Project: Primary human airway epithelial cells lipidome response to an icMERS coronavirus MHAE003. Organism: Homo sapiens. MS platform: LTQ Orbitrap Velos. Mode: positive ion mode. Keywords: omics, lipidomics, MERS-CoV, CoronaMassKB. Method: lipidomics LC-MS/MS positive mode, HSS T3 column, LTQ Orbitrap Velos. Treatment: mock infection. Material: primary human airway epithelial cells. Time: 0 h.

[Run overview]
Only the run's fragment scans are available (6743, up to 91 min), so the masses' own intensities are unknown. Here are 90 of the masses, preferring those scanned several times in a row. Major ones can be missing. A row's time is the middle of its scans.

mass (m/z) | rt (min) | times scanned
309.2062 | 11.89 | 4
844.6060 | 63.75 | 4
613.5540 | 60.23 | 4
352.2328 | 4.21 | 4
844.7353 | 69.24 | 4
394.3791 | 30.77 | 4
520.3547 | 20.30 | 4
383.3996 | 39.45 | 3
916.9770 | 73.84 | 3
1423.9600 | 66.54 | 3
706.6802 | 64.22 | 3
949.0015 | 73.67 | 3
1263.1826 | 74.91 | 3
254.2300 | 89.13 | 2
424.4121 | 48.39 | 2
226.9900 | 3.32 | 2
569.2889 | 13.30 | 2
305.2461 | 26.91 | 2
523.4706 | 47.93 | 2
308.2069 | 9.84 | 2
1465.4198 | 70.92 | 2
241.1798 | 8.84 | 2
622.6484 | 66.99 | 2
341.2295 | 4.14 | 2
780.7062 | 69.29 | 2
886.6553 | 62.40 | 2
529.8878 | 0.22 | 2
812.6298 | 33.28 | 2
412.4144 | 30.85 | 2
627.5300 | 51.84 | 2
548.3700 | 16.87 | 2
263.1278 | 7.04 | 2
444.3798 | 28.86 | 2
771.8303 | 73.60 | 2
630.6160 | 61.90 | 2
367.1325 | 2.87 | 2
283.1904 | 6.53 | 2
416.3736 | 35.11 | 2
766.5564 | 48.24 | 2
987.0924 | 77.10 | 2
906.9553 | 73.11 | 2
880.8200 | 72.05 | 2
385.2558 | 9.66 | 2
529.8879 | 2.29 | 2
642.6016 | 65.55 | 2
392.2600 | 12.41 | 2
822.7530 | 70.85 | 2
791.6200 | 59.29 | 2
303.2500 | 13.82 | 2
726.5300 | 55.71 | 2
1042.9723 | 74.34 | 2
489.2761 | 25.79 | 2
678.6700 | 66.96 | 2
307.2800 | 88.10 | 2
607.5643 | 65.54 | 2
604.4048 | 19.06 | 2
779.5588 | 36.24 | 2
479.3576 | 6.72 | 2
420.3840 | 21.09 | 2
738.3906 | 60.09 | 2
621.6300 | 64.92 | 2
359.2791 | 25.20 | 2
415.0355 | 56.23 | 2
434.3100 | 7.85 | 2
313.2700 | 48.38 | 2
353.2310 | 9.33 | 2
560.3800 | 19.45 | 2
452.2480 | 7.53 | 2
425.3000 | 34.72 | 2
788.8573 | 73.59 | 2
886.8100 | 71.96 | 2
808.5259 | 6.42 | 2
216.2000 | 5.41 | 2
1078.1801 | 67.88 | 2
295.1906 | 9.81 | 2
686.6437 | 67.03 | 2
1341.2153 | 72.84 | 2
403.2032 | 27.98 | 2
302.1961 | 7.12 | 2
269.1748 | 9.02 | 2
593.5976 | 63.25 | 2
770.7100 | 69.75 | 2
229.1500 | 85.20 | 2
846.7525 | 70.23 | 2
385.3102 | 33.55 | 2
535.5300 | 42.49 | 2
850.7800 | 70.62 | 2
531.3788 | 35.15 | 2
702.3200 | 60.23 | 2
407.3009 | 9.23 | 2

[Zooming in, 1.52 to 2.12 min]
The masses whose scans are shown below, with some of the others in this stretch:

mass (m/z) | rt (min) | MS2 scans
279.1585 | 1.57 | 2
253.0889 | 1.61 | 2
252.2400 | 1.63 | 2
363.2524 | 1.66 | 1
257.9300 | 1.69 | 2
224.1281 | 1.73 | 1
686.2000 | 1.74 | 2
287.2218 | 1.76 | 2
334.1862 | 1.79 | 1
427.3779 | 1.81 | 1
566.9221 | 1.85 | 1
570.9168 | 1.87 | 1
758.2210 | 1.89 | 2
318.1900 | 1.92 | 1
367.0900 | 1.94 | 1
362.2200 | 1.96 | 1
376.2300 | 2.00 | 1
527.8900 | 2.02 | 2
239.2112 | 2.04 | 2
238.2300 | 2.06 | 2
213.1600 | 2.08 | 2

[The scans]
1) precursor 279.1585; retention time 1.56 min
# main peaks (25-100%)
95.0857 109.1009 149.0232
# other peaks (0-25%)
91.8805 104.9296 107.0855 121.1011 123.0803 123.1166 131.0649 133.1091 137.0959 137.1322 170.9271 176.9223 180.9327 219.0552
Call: C16H23O4+; most likely C16H22O4 as [M+H]+. No structure assigned. Confidence 0.93. Class: Benzene and substituted derivatives.
Peak assignments:
- 149.0232 = C8H5O3+
- 137.1322 = C10H17+
- 137.0959 = C9H13O+
- 123.1166 = C9H15+
- 123.0803 = C8H11O+
- 121.1011 = C9H13+
- 109.1009 = C8H13+
- 107.0855 = C8H11+
- 95.0857 = C7H11+

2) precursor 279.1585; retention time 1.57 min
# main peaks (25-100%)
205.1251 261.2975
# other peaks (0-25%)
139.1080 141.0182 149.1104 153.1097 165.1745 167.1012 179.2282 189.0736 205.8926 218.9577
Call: Best ion formula, uncertain: C16H23O4+. This scan alone may not settle the call. Some main peaks are unassigned, so the spectrum may be mixed.

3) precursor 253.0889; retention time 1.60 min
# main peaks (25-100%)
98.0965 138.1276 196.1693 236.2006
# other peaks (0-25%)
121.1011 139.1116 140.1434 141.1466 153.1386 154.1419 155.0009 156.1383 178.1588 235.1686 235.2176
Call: Unassigned.

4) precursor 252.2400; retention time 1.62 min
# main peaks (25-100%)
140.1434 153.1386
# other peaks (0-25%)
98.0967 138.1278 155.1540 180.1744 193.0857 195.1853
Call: C15H30N3+; most likely C15H29N3 as [M+H]+. No structure assigned. Confidence 0.76.
Peak assignments:
- 195.1853 = C12H23N2+ loss of C3H7N
- 180.1744 = C12H22N+ loss of C3H8N2
- 153.1386 = C9H17N2+ loss of C6H13N
- 140.1434 = C9H18N+
- 138.1278 = C9H16N+
- 98.0967 = C6H12N+

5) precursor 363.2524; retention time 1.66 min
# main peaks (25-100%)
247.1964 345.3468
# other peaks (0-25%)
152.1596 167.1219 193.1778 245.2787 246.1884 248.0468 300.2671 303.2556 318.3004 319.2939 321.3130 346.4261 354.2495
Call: Best ion formula, uncertain: C22H35O4+. This scan alone may not settle the call. Some main peaks are unassigned, so the spectrum may be mixed.

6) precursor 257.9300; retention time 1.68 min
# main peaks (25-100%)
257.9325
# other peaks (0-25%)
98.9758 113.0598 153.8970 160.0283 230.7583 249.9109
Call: Likely inorganic or metal-containing ion. Confidence 0.65.

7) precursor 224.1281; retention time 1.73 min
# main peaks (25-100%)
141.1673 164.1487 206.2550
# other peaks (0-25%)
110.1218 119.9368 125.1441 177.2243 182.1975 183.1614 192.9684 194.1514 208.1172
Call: Best ion formula, uncertain: C12H18NO3+. This scan alone may not settle the call. Some main peaks are unassigned, so the spectrum may be mixed.

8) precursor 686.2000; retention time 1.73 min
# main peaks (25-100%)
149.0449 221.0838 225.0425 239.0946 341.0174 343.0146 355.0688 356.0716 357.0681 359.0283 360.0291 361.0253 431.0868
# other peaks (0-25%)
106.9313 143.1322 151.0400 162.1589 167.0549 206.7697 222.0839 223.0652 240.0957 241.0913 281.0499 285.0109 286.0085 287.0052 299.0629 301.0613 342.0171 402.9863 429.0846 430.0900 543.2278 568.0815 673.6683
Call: Likely siloxane background ion. Confidence 0.95.

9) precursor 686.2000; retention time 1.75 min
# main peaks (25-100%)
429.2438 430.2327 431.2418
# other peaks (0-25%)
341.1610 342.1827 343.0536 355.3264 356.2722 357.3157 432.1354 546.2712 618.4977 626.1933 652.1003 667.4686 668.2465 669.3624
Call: Likely siloxane background ion. This scan alone may not settle the call. Confidence 0.93.

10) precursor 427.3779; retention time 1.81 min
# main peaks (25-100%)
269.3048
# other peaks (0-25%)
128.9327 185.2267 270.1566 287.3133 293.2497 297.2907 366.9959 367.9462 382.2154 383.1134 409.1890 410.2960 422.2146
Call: Best ion formula, uncertain: C26H51O4+. This scan alone may not settle the call.

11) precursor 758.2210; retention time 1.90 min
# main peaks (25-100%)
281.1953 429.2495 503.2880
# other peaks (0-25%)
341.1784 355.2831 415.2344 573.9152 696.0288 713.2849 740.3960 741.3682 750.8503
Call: Likely siloxane background ion. This scan alone may not settle the call. Confidence 0.93.

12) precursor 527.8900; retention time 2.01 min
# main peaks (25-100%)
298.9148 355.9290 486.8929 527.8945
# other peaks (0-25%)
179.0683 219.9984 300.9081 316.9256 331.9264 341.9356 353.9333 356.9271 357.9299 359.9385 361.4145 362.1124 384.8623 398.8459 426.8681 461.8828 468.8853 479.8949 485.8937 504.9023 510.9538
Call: Likely inorganic or metal-containing ion. Confidence 0.80.

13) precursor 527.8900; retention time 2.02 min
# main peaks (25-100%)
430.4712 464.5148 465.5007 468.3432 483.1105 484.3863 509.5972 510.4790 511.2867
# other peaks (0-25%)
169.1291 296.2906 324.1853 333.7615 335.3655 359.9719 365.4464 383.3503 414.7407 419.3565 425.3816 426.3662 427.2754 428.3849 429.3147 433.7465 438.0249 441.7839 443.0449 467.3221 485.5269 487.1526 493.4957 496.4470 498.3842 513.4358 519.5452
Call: Likely inorganic or metal-containing ion. This scan alone may not settle the call. Confidence 0.78.

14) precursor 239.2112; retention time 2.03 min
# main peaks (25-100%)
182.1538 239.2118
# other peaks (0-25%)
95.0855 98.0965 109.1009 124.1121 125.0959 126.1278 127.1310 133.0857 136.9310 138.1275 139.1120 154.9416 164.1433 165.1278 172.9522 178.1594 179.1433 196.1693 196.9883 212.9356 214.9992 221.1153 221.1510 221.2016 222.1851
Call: Composition C14H27N2O+; not identified further. Confidence 0.95.
Peak assignments:
- 239.2118 = C14H27N2O+ precursor
- 222.1851 = C14H24NO+ loss of NH3
- 221.2016 = C14H25N2+ loss of H2O
- 196.1693 = C12H22NO+ loss of C2H5N
- 182.1538 = C11H20NO+ loss of C3H7N
- 164.1433 = C11H18N+ loss of C3H9NO
- 139.1120 = C9H15O+
- 138.1275 = C9H16N+
- 126.1278 = C8H16N+
- 125.0959 = C8H13O+
- 124.1121 = C8H14N+
- 98.0965 = C6H12N+
- 95.0855 = C7H11+

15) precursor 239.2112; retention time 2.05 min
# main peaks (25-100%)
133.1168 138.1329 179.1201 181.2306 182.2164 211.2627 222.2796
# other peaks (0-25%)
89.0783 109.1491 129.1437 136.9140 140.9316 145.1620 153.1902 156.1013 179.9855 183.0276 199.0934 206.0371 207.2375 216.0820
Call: Composition C14H27N2O+; not identified further. This scan alone may not settle the call. Some main peaks are unassigned, so the spectrum may be mixed.

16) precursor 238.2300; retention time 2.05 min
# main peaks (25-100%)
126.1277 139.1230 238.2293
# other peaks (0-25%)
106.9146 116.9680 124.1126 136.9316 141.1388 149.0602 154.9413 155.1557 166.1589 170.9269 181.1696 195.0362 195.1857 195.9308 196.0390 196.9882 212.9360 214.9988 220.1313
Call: Low-mass fragments fit 124.1126 C8H14N+.

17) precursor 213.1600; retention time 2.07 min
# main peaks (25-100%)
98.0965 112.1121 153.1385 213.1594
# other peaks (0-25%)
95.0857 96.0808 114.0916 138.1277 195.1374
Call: C11H21N2O2+; most likely C11H20N2O2 as [M+H]+. No structure assigned. Confidence 0.89.
Peak assignments:
- 213.1594 = C11H21N2O2+ precursor
- 153.1385 = C9H17N2+ loss of C2H4O2
- 138.1277 = C9H16N+ loss of C2H5NO2
- 112.1121 = C7H14N+
- 98.0965 = C6H12N+
- 96.0808 = C6H10N+
- 95.0857 = C7H11+

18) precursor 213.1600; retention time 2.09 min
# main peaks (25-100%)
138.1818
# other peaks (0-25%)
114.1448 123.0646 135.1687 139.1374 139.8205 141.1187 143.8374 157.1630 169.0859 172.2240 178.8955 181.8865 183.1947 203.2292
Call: Composition C11H21N2O2+; not identified further. This scan alone may not settle the call. Some main peaks are unassigned, so the spectrum may be mixed.

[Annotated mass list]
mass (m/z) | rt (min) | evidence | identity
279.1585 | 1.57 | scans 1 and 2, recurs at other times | probably C16H22O4 [M+H]+ (perhaps background, or a peak's tail)
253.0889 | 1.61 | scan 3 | unlabelled
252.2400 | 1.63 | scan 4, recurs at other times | probably C15H29N3 [M+H]+ (perhaps background, or a peak's tail)
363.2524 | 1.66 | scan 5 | tentatively C22H35O4+ (the spectrum may be mixed)
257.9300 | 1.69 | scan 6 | probably an inorganic or metal-containing ion
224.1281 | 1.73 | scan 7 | tentatively C12H18NO3+ (the spectrum may be mixed)
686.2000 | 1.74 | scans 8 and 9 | probably a siloxane background ion
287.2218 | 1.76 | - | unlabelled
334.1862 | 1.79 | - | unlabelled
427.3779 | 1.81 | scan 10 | tentatively C26H51O4+
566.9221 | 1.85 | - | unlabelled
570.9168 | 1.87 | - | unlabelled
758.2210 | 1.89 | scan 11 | probably a siloxane background ion
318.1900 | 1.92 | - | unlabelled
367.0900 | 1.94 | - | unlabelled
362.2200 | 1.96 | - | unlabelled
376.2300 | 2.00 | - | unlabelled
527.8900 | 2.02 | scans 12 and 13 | probably an inorganic or metal-containing ion
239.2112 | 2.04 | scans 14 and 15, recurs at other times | C14H27N2O+ (perhaps background, or a peak's tail)
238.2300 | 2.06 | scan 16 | unlabelled
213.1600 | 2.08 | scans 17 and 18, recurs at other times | probably C11H20N2O2 [M+H]+ (perhaps background, or a peak's tail)